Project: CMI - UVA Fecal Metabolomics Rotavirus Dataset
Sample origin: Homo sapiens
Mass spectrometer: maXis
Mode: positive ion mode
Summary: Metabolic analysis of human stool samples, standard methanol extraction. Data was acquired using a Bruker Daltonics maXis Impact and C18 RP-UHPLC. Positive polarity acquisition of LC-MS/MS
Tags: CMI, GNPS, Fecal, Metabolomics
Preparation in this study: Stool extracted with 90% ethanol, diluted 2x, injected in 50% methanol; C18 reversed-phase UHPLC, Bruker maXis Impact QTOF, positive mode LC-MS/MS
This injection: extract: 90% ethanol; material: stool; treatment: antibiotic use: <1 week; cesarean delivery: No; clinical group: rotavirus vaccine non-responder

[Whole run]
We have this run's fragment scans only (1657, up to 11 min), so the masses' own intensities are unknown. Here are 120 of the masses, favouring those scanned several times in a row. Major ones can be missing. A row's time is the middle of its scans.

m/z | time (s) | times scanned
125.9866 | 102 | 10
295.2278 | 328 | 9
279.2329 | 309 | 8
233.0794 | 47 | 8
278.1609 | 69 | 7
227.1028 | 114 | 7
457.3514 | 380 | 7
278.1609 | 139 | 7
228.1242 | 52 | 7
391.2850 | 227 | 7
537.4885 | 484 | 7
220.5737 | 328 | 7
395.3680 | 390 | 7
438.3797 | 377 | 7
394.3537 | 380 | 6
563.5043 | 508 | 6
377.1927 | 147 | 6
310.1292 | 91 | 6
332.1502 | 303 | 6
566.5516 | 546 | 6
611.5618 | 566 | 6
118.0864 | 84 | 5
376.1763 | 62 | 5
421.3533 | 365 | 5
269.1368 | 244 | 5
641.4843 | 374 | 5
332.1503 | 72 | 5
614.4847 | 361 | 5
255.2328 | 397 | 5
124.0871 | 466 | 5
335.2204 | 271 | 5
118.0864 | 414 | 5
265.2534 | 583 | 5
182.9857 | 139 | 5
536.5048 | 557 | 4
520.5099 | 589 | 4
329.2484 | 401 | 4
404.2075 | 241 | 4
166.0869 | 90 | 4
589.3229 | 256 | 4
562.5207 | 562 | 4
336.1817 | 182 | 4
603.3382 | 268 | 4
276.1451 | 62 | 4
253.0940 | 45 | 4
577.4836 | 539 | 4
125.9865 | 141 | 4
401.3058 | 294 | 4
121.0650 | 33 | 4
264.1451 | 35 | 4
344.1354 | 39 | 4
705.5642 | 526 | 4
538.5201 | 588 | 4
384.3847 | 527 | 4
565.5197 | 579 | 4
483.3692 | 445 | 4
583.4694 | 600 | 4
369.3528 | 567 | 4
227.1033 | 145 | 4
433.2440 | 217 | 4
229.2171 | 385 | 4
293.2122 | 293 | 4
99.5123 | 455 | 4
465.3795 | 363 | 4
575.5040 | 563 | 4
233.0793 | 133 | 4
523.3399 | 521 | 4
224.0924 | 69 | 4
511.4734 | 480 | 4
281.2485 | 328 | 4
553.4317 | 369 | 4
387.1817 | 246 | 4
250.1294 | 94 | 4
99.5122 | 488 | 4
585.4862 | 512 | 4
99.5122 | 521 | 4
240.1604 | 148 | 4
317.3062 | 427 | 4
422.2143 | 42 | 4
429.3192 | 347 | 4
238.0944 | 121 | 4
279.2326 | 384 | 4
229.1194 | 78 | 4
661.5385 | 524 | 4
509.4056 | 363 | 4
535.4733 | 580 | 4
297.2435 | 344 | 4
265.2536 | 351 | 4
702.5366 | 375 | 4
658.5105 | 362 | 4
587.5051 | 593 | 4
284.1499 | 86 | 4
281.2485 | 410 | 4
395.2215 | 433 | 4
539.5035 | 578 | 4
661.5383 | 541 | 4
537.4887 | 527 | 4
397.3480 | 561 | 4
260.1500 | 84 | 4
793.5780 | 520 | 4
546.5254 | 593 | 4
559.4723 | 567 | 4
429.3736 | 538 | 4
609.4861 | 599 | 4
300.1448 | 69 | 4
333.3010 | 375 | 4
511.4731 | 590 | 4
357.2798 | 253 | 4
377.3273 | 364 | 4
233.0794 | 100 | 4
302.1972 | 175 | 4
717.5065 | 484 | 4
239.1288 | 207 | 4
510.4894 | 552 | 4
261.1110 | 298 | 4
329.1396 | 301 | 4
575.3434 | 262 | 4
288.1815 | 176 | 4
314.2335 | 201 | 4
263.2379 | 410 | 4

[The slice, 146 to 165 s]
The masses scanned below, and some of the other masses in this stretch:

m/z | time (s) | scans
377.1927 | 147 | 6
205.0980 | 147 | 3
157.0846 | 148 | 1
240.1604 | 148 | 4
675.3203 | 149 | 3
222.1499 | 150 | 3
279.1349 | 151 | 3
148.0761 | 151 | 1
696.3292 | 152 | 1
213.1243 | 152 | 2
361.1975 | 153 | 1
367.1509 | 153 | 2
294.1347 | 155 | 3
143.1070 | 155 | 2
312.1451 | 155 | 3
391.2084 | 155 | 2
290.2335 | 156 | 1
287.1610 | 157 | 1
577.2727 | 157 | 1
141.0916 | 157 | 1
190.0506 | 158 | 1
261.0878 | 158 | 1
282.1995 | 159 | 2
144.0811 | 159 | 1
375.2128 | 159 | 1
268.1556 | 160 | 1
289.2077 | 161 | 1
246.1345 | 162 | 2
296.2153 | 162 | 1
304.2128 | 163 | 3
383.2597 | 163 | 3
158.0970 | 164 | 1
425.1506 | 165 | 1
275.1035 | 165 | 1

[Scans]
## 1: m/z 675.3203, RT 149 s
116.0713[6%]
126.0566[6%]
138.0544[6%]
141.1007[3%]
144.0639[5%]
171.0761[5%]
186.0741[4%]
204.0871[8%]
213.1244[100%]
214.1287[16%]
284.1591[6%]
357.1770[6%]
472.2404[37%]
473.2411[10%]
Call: Best ion formula, uncertain: C28H47N6O13+. This ion alone may not settle the call.
Assigned peaks:
- 116.0713 C5H10NO2+
- 138.0544 C7H8NO2+
- 171.0761 C7H11N2O3+
- 204.0871 C8H14NO5+
- 213.1244 C10H17N2O3+
- 472.2404 C20H34N5O8+

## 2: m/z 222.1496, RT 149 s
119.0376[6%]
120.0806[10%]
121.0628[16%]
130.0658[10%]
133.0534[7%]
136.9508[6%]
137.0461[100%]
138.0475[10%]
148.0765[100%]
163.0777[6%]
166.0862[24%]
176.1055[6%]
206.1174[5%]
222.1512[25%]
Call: Composition C13H20NO2+; not identified further.
Assigned peaks:
- 120.0806 C8H10N+
- 148.0765 C9H10NO+ (loss of C4H10O)
- 166.0862 C9H12NO2+ (loss of C4H8)
- 206.1174 C12H16NO2+ (loss of CH4)
- 222.1512 precursor

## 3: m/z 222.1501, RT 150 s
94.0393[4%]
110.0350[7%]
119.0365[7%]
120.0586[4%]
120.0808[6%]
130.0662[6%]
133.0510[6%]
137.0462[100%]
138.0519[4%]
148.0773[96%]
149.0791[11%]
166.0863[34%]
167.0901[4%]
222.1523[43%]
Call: Composition C13H20NO2+; not identified further.

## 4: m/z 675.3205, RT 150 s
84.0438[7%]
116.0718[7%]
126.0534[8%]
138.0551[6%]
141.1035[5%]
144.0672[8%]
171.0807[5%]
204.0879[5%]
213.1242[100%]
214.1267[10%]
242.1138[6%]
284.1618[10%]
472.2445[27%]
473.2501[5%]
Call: Best ion formula, uncertain: C28H47N6O13+. This ion alone may not settle the call.
Assigned peaks:
- 84.0438 C4H6NO+
- 116.0718 C5H10NO2+
- 138.0551 C7H8NO2+
- 171.0807 C12H11O+
- 213.1242 C10H17N2O3+
- 242.1138 C10H16N3O4+
- 284.1618 C13H22N3O4+
- 472.2445 C25H34N3O6+

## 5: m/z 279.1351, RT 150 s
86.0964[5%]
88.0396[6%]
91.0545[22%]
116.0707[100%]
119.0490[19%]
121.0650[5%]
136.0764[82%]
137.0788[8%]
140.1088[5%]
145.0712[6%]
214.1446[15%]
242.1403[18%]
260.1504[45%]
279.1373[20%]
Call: [M+H]+ of C14H18N2O4; probably tyrosyl-proline, NC(Cc1ccc(O)cc1)C(=O)N1CCCC1C(=O)O or a near isomer.
Assigned peaks:
- 86.0964 C5H12N+
- 88.0396 C3H6NO2+
- 91.0545 C7H7+
- 116.0707 C5H10NO2+
- 119.0490 C8H7O+
- 121.0650 C8H9O+
- 136.0764 C8H10NO+
- 279.1373 precursor

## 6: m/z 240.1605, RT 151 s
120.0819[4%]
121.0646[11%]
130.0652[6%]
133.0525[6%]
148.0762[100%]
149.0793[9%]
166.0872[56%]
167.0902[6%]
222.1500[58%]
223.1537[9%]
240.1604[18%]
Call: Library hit: Salbutamol; C13H21NO3; [M+H]+; CC(C)(C)NCC(O)c1ccc(O)c(CO)c1.
Assigned peaks:
- 121.0646 C8H9O+
- 130.0652 C9H8N+
- 166.0872 C9H12NO2+ (loss of C4H10O)
- 222.1500 C13H20NO2+ (loss of H2O)
- 240.1604 precursor

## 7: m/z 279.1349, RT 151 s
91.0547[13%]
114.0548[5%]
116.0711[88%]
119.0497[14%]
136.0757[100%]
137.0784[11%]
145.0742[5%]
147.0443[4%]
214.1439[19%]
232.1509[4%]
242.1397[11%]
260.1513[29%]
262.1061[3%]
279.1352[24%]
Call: Tentative: tyrosyl-proline (C14H18N2O4, [M+H]+), NC(Cc1ccc(O)cc1)C(=O)N1CCCC1C(=O)O, or a close isomer.
Assigned peaks:
- 91.0547 C7H7+
- 114.0548 C5H8NO2+
- 116.0711 C5H10NO2+
- 119.0497 C8H7O+
- 136.0757 C8H10NO+
- 147.0443 C9H7O2+
- 279.1352 precursor

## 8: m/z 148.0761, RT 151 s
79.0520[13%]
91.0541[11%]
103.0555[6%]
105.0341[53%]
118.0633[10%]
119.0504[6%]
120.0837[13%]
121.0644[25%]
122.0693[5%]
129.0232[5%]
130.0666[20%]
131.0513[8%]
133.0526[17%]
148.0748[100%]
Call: Likely formula C9H9NO ([M+H]+, ion C9H10NO+). Likely class: Indoles and derivatives.
Assigned peaks:
- 91.0541 C7H7+ (loss of C2H3NO)
- 105.0341 C7H5O+ (loss of C2H5N)
- 121.0644 C8H9O+ (loss of HCN)
- 133.0526 C8H7NO+•
- 148.0748 precursor

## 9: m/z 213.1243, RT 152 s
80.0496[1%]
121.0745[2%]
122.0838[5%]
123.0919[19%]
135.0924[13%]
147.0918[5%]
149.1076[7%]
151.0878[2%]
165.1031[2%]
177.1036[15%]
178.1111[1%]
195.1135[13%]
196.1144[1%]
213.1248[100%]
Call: Likely formula C10H16N2O3 ([M+H]+, ion C10H17N2O3+). Likely class: Diazines.
Candidates for C10H16N2O3 [M+H]+, with the chance of each:
- Cc1cnc(C)c(CC(O)C(O)CO)n1 (in silico) (0.08)
- 4-(5,6-dimethylpyrazin-2-yl)butane-1,2,3-triol, Cc1ncc(CC(O)C(O)CO)nc1C (0.07)
- Cc1cnc(CC(O)C(O)CO)c(C)n1 (in silico) (0.04)
- something else (0.81)
Assigned peaks:
- 80.0496 C5H6N+
- 122.0838 C7H10N2+•
- 123.0919 C7H11N2+ (loss of C3H6O3)
- 135.0924 C8H11N2+ (loss of C2H6O3)
- 147.0918 C9H11N2+
- 149.1076 C9H13N2+ (loss of CH2O2 + H2O)
- 151.0878 C8H11N2O+ (loss of C2H6O2)
- 165.1031 C9H13N2O+ (loss of CH4O2)
- 177.1036 C10H13N2O+ (loss of 2 H2O)
- 195.1135 C10H15N2O2+ (loss of H2O)
- 213.1248 precursor

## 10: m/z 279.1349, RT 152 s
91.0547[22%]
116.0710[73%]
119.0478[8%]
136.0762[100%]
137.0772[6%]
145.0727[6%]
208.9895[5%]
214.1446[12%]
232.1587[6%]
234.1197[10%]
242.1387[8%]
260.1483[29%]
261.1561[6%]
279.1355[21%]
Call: Tentatively tyrosyl-proline, NC(Cc1ccc(O)cc1)C(=O)N1CCCC1C(=O)O or a related isomer (C14H18N2O4, [M+H]+). This scan alone may not settle the call.
Candidates for C14H18N2O4 [M+H]+, with the chance of each:
- tyrosyl-proline, NC(Cc1ccc(O)cc1)C(=O)N1CCCC1C(=O)O (0.16)
- something else (0.84)
Assigned peaks:
- 91.0547 C7H7+
- 116.0710 C5H10NO2+
- 136.0762 C8H10NO+
- 279.1355 precursor

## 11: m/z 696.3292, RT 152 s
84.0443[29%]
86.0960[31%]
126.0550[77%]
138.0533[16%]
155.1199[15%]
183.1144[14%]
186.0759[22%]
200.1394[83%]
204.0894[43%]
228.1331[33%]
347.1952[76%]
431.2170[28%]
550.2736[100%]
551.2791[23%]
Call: Likely formula C28H49N5O15 ([M+H]+, ion C28H50N5O15+).
Candidates for C28H49N5O15 [M+H]+, with the chance of each:
- CC(=O)NC1C(NC(=O)CC(N)C(=O)NC(CC(C)C)C(=O)NC(C(=O)O)C(C)OC2OC(C)C(O)C(O)C2O)OC(CO)C(O)C1O (in silico) (0.12)
- something else (0.88)
Assigned peaks:
- 84.0443 C4H6NO+
- 86.0960 C5H12N+
- 126.0550 C6H8NO2+
- 186.0759 C8H12NO4+
- 200.1394 C9H18N3O2+
- 204.0894 C11H12N2O2+•
- 431.2170 C20H33NO9+•
- 550.2736 C22H40N5O11+

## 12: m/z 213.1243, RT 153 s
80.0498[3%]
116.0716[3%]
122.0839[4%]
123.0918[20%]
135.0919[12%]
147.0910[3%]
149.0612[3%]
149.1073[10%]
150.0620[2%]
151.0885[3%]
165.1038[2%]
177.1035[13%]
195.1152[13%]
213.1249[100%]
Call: Composition C10H17N2O3+; not identified further.
Candidates for C10H16N2O3 [M+H]+, with the chance of each:
- CCc1nc(C(O)CO)cnc1CCO (in silico) (0.08)
- CCCc1nc(C(=O)O)c(C(C)(C)O)[nH]1 (0.04)
- something else (0.88)
Assigned peaks:
- 80.0498 C5H6N+
- 116.0716 C5H10NO2+ (loss of C5H7NO)
- 122.0839 C7H10N2+•
- 123.0918 C7H11N2+ (loss of C3H6O3)
- 135.0919 C8H11N2+ (loss of C2H6O3)
- 147.0910 C9H11N2+
- 149.1073 C9H13N2+ (loss of CH2O2 + H2O)
- 177.1035 C10H13N2O+ (loss of 2 H2O)
- 213.1249 precursor

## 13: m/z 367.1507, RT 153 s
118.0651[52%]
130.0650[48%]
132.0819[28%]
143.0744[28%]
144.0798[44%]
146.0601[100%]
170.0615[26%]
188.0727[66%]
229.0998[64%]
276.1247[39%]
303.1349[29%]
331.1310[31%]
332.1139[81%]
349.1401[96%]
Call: Tentative: 1-beta-D-Glucopyranosyl-L-tryptophan (C17H22N2O7, [M+H]+), NC(Cc1cn(C2OC(CO)C(O)C(O)C2O)c2ccccc12)C(=O)O, or a close isomer.
Assigned peaks:
- 118.0651 C8H8N+
- 130.0650 C9H8N+
- 132.0819 C9H10N+
- 146.0601 C9H8NO+
- 276.1247 C15H18NO4+ (loss of C2H5NO3)
- 303.1349 C16H19N2O4+ (loss of CH2O2 + H2O)
- 332.1139 C17H18NO6+ (loss of H2O + NH3)

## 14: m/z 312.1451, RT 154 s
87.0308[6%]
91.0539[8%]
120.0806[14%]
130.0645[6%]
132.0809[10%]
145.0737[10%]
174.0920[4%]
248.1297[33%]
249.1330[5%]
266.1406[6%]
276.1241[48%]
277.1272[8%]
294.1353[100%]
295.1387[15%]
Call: Likely formula C15H21NO6 ([M+H]+, ion C15H22NO6+).
Candidates for C15H21NO6 [M+H]+, with the chance of each:
- CC1OC(O)(CNC(Cc2ccccc2)C(=O)O)C(O)C1O (in silico) (0.13)
- something else (0.87)
Assigned peaks:
- 91.0539 C7H7+
- 120.0806 C8H10N+
- 130.0645 C9H8N+
- 132.0809 C9H10N+
- 174.0920 C11H12NO+
- 248.1297 C14H18NO3+ (loss of CH2O2 + H2O)
- 276.1241 C15H18NO4+ (loss of 2 H2O)
- 294.1353 C15H20NO5+ (loss of H2O)

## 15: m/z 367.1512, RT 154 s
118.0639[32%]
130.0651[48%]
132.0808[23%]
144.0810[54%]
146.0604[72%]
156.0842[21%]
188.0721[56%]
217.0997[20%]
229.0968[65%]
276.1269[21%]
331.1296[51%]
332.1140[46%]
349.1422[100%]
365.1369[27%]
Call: Likely formula C17H22N2O7 ([M+H]+, ion C17H23N2O7+). This scan alone may not settle the call.
Candidates for C17H22N2O7 [M+H]+, with the chance of each:
- 1-beta-D-Glucopyranosyl-L-tryptophan, NC(Cc1cn(C2OC(CO)C(O)C(O)C2O)c2ccccc12)C(=O)O (0.29)
- something else (0.71)
Assigned peaks:
- 130.0651 C9H8N+
- 132.0808 C9H10N+
- 144.0810 C10H10N+
- 146.0604 C9H8NO+
- 229.0968 C13H13N2O2+
- 331.1296 C17H19N2O5+ (loss of 2 H2O)
- 332.1140 C17H18NO6+ (loss of H2O + NH3)

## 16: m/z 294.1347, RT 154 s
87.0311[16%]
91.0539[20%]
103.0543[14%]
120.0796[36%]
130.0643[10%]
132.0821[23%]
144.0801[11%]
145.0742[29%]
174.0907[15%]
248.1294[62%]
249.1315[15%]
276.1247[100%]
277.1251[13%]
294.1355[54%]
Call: Comes out with scan 14, and together they fit one molecule, C15H21NO6, as [M+H]+ there and [M+H-H2O]+ here. That would make the ion C15H20NO5+.
Assigned peaks:
- 91.0539 C7H7+
- 103.0543 C8H7+
- 144.0801 C10H10N+
- 174.0907 C11H12NO+
- 248.1294 C14H18NO3+ (loss of CH2O2)
- 276.1247 C15H18NO4+ (loss of H2O)
- 294.1355 precursor

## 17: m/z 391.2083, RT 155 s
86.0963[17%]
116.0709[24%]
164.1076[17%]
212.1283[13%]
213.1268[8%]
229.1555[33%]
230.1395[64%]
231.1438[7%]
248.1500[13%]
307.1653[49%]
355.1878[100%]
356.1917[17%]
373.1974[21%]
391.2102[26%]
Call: Likely formula C17H30N2O8 ([M+H]+, ion C17H31N2O8+).
Candidates for C17H30N2O8 [M+H]+, with the chance of each:
- CC(C)CC(NCC(=O)C(O)C(O)C(O)CO)C(=O)N1CCCC1C(=O)O (in silico) (0.17)
- CCC(C)C(NCC(=O)C(O)C(O)C(O)CO)C(=O)N1CCCC1C(=O)O (in silico) (0.03)
- something else (0.80)
Assigned peaks:
- 86.0963 C5H12N+
- 116.0709 C5H10NO2+
- 164.1076 C10H14NO+
- 212.1283 C11H18NO3+
- 213.1268 C15H17O+
- 229.1555 C11H21N2O3+
- 230.1395 C11H20NO4+
- 248.1500 C11H22NO5+
- 307.1653 C16H23N2O4+
- 355.1878 C17H27N2O6+ (loss of 2 H2O)
- 373.1974 C17H29N2O7+ (loss of H2O)
- 391.2102 precursor

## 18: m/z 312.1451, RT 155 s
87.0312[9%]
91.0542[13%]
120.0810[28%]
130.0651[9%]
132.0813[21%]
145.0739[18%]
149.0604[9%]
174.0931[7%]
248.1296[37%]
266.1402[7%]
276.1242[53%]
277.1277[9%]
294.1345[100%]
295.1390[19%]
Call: Likely formula C15H21NO6 ([M+H]+, ion C15H22NO6+).
Candidates for C15H21NO6 [M+H]+, with the chance of each:
- CC1OC(O)(CNC(Cc2ccccc2)C(=O)O)C(O)C1O (in silico) (0.13)
- something else (0.87)
Assigned peaks:
- 91.0542 C7H7+
- 120.0810 C8H10N+
- 130.0651 C9H8N+
- 132.0813 C9H10N+
- 149.0604 C9H9O2+
- 248.1296 C14H18NO3+ (loss of CH2O2 + H2O)
- 266.1402 C14H20NO4+ (loss of CH2O2)
- 276.1242 C15H18NO4+ (loss of 2 H2O)
- 294.1345 C15H20NO5+ (loss of H2O)

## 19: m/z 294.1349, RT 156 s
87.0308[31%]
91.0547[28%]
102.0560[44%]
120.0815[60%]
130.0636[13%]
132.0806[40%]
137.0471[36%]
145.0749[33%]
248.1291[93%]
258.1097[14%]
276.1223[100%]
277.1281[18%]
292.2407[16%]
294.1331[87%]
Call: Comes out with scan 14, and the two masses fit one molecule, C15H21NO6, as [M+H]+ there and [M+H-H2O]+ here. So this ion is probably C15H20NO5+.
Assigned peaks:
- 91.0547 C7H7+
- 102.0560 C4H8NO2+
- 120.0815 C8H10N+
- 132.0806 C9H10N+
- 137.0471 C7H7NO2+•
- 248.1291 C14H18NO3+ (loss of CH2O2)
- 276.1223 C15H18NO4+ (loss of H2O)
- 294.1331 precursor

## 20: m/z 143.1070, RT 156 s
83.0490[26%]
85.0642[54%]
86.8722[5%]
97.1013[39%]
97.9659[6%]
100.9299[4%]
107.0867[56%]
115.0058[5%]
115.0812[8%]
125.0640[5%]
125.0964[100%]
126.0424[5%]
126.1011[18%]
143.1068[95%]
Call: Likely formula C8H14O2 ([M+H]+, ion C8H15O2+). This scan alone may not settle the call.
Candidates for C8H14O2 [M+H]+, with the chance of each:
- CCCC1CCCC(=O)O1 (0.30)
- 4,6-dimethyloxepan-2-one, CC1COC(=O)CC(C)C1 (0.10)
- gamma-Octanolactone, CCCCC1CCC(=O)O1 (0.08)
- something else (0.52)
Assigned peaks:
- 83.0490 C5H7O+ (loss of C3H8O)
- 85.0642 C5H9O+ (loss of C3H6O)
- 97.1013 C7H13+ (loss of CH2O2)
- 107.0867 C8H11+ (loss of 2 H2O)
- 125.0964 C8H13O+ (loss of H2O)
- 143.1068 precursor

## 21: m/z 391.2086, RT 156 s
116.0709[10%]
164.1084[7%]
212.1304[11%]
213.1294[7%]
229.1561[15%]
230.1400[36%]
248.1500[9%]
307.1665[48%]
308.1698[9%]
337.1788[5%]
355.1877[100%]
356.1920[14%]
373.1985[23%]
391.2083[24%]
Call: Likely formula C17H30N2O8 ([M+H]+, ion C17H31N2O8+). Likely class: Carboxylic acids and derivatives.
Candidates for C17H30N2O8 [M+H]+, with the chance of each:
- CC(C)CC(NCC(=O)C(O)C(O)C(O)CO)C(=O)N1CCCC1C(=O)O (in silico) (0.17)
- CCC(C)C(NCC(=O)C(O)C(O)C(O)CO)C(=O)N1CCCC1C(=O)O (in silico) (0.03)
- something else (0.80)
Assigned peaks:
- 116.0709 C5H10NO2+
- 212.1304 C14H16N2+•
- 229.1561 C11H21N2O3+
- 230.1400 C11H20NO4+
- 248.1500 C11H22NO5+
- 307.1665 C16H23N2O4+
- 355.1877 C17H27N2O6+ (loss of 2 H2O)
- 373.1985 C17H29N2O7+ (loss of H2O)
- 391.2083 precursor

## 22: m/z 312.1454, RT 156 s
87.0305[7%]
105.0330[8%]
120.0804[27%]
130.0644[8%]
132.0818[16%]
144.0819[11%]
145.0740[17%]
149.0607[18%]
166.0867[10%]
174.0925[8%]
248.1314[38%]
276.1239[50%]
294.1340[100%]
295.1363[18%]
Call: Likely formula C15H21NO6 ([M+H]+, ion C15H22NO6+).
Candidates for C15H21NO6 [M+H]+, with the chance of each:
- CC1OC(O)(CNC(Cc2ccccc2)C(=O)O)C(O)C1O (in silico) (0.13)
- something else (0.87)
Assigned peaks:
- 105.0330 C7H5O+
- 120.0804 C8H10N+
- 130.0644 C9H8N+
- 132.0818 C9H10N+
- 144.0819 C10H10N+
- 149.0607 C9H9O2+
- 166.0867 C9H12NO2+
- 174.0925 C11H12NO+
- 276.1239 C15H18NO4+ (loss of 2 H2O)
- 294.1340 C15H20NO5+ (loss of H2O)

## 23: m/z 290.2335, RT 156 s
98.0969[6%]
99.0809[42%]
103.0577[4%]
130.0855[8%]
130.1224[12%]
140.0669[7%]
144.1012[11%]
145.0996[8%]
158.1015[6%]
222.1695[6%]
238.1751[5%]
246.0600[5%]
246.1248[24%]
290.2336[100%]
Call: Likely formula C15H31NO4 ([M+H]+, ion C15H32NO4+).
Assigned peaks:
- 98.0969 C6H12N+
- 99.0809 C6H11O+
- 130.1224 C7H16NO+
- 144.1012 C7H14NO2+
- 222.1695 C10H24NO4+ (loss of C5H8)
- 290.2336 precursor

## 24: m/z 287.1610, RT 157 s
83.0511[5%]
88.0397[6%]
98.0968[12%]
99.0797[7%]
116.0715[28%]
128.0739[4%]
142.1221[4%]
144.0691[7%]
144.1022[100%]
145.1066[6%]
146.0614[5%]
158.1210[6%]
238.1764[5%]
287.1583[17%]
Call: Likely formula C13H22N2O5 ([M+H]+, ion C13H23N2O5+).
Assigned peaks:
- 88.0397 C3H6NO2+
- 98.0968 C6H12N+
- 99.0797 C6H11O+
- 116.0715 C5H10NO2+
- 142.1221 C8H16NO+
- 144.1022 C7H14NO2+
- 287.1583 precursor

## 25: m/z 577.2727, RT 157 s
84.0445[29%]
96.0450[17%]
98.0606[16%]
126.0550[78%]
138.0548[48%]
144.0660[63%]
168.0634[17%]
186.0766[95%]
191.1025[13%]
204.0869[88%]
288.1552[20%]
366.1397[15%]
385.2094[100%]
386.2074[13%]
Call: Best ion formula, uncertain: C24H41N4O12+. This ion alone may not settle the call.
Assigned peaks:
- 84.0445 C4H6NO+
- 96.0450 C5H6NO+
- 98.0606 C5H8NO+
- 126.0550 C6H8NO2+
- 138.0548 C7H8NO2+
- 144.0660 C6H10NO3+
- 186.0766 C8H12NO4+
- 191.1025 C7H15N2O4+
- 204.0869 C8H14NO5+
- 288.1552 C12H22N3O5+
- 366.1397 C14H24NO10+
- 385.2094 C17H29N4O6+
- 386.2074 C21H28N3O4+

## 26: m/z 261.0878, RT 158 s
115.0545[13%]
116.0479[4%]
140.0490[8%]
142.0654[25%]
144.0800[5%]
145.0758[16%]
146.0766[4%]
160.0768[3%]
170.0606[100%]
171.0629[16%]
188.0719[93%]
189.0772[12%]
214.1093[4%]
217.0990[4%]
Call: [M+H]+ of C13H12N2O4; best candidate, uncertain: O=C(O)C1Cc2c([nH]c3ccccc23)C(C(=O)O)N1.
Candidates for C13H12N2O4 [M+H]+, with the chance of each:
- O=C(O)C1Cc2c([nH]c3ccccc23)C(C(=O)O)N1 (0.57)
- something else (0.43)
Assigned peaks:
- 115.0545 C9H7+
- 140.0490 C10H6N+
- 142.0654 C10H8N+
- 145.0758 C9H9N2+
- 170.0606 C11H8NO+ (loss of C2H5NO3)
- 188.0719 C11H10NO2+ (loss of C2H3NO2)

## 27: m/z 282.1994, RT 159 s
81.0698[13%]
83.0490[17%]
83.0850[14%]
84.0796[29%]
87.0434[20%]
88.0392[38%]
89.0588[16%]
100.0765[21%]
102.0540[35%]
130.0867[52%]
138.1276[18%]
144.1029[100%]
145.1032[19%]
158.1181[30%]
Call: Low-mass fragments fit 138.1276 C9H16N+, 83.0850 C6H11+, 81.0698 C6H9+. No confident formula. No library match.

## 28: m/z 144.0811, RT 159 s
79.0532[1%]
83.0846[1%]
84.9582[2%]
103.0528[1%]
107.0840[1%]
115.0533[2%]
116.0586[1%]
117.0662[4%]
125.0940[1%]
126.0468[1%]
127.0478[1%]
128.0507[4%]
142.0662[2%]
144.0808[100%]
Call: Composition C10H10N+; not identified further.

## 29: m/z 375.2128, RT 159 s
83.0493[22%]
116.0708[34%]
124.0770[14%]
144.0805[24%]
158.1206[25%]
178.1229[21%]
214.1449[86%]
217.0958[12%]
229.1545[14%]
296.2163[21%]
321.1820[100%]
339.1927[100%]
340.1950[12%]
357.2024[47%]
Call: Composition C17H31N2O7+; not identified further. May be an in-source fragment.
Assigned peaks:
- 83.0493 C5H7O+
- 116.0708 C5H10NO2+
- 144.0805 C10H10N+
- 178.1229 C11H16NO+
- 214.1449 C11H20NO3+
- 229.1545 C11H21N2O3+
- 321.1820 C17H25N2O4+ (loss of 3 H2O)
- 339.1927 C17H27N2O5+ (loss of 2 H2O)
- 357.2024 C17H29N2O6+ (loss of H2O)

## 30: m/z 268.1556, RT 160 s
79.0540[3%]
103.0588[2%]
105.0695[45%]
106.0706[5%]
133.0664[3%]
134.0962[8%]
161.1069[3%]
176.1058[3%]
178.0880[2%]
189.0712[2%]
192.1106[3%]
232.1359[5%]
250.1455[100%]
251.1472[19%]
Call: Best ion formula, uncertain: C14H22NO4+. This scan alone may not settle the call.

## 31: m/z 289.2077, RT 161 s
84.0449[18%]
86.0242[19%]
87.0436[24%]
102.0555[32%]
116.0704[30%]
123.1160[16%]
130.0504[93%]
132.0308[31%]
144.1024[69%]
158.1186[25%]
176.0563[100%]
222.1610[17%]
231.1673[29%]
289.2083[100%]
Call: Low-mass fragments fit 87.0436 C4H7O2+, 86.0242 C3H4NO2+, 84.0449 C4H6NO+. Possible markers: 84.0449 (glutamate or glutamine fragment). No confident formula. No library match.

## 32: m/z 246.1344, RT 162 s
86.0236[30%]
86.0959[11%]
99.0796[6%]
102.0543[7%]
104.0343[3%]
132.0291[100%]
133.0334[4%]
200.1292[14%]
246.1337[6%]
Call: Likely formula C11H19NO5 ([M+H]+, ion C11H20NO5+).
Candidates for C11H19NO5 [M+H]+, with the chance of each:
- CCCCCC(=O)CC(NCC(=O)O)C(=O)O (in silico) (0.20)
- something else (0.80)
Assigned peaks:
- 86.0236 C3H4NO2+
- 86.0959 C5H12N+
- 99.0796 C6H11O+
- 102.0543 C4H8NO2+
- 132.0291 C4H6NO4+
- 200.1292 C10H18NO3+ (loss of CH2O2)
- 246.1337 precursor

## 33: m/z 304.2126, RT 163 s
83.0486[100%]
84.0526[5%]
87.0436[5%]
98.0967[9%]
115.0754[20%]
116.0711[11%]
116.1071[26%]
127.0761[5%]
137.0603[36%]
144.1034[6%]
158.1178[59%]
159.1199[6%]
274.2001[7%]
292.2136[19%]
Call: Best ion formula, uncertain: C15H30NO5+.
Assigned peaks:
- 83.0486 C5H7O+
- 87.0436 C4H7O2+
- 98.0967 C6H12N+
- 115.0754 C6H11O2+
- 116.0711 C5H10NO2+
- 116.1071 C6H14NO+
- 127.0761 C7H11O2+
- 137.0603 C8H9O2+
- 158.1178 C8H16NO2+

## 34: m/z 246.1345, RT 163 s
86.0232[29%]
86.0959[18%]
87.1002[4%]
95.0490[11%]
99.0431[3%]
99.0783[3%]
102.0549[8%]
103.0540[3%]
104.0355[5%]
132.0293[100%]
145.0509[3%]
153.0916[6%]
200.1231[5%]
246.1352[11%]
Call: Likely formula C11H19NO5 ([M+H]+, ion C11H20NO5+).
Candidates for C11H19NO5 [M+H]+, with the chance of each:
- CCCCCC(=O)CC(NCC(=O)O)C(=O)O (in silico) (0.20)
- something else (0.80)
Assigned peaks:
- 86.0232 C3H4NO2+
- 86.0959 C5H12N+
- 95.0490 C6H7O+
- 102.0549 C4H8NO2+
- 132.0293 C4H6NO4+
- 153.0916 C9H13O2+ (loss of C2H7NO3)
- 246.1352 precursor

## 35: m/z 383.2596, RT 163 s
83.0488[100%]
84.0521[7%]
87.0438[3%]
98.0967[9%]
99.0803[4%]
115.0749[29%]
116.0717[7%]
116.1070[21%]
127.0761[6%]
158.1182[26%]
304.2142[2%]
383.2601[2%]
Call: Low-mass fragments fit 158.1182 C8H16NO2+, 127.0761 C7H11O2+, 98.0967 C6H12N+. No confident formula. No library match.

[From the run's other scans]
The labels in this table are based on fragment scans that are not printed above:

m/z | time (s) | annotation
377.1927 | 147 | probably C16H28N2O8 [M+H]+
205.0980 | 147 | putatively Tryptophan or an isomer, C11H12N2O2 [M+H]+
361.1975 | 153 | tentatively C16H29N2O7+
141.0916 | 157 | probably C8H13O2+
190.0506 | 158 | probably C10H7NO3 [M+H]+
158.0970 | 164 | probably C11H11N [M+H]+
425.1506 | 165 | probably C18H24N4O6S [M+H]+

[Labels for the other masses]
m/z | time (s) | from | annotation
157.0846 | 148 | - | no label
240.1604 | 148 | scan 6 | putatively Salbutamol, C13H21NO3 [M+H]+
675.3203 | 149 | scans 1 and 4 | tentatively C28H47N6O13+
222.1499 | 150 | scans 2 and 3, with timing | probably [M+H-H2O]+ of the molecule that gives 240.1604 (putatively Salbutamol)
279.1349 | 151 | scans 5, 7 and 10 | likely tyrosyl-proline or an isomer, C14H18N2O4 [M+H]+
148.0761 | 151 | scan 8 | probably C9H9NO [M+H]+
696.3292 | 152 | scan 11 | probably C28H49N5O15 [M+H]+
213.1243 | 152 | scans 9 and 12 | probably C10H16N2O3 [M+H]+
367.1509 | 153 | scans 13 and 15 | tentatively 1-beta-D-Glucopyranosyl-L-tryptophan or an isomer, C17H22N2O7 [M+H]+
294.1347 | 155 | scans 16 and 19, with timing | probably [M+H-H2O]+ of the molecule that gives 312.1451 (C15H21NO6)
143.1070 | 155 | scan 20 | probably C8H14O2 [M+H]+
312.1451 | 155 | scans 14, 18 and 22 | probably C15H21NO6 [M+H]+
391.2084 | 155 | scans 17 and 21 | probably C17H30N2O8 [M+H]+
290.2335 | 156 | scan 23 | probably C15H31NO4 [M+H]+
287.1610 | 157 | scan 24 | probably C13H22N2O5 [M+H]+
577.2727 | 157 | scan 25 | tentatively C24H41N4O12+
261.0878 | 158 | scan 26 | tentatively O=C(O)C1Cc2c([nH]c3ccccc23)C(C(=O)O)N1, C13H12N2O4 [M+H]+
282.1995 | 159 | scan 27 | no label
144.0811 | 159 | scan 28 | probably C10H10N+
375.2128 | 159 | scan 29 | C17H31N2O7+
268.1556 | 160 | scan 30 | tentatively C14H22NO4+
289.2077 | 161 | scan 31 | no label
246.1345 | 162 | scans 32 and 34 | probably C11H19NO5 [M+H]+
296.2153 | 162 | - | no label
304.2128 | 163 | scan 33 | tentatively C15H30NO5+
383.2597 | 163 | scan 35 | no label
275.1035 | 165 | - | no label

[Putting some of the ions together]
- At 148 s, 2 masses probably come from one molecule, putatively Salbutamol (C13H21NO3): 240.1604 [M+H]+ and 222.1499 [M+H-H2O]+.
- At 155 s, 2 masses probably come from one molecule, C15H21NO6: 312.1451 [M+H]+ and 294.1347 [M+H-H2O]+.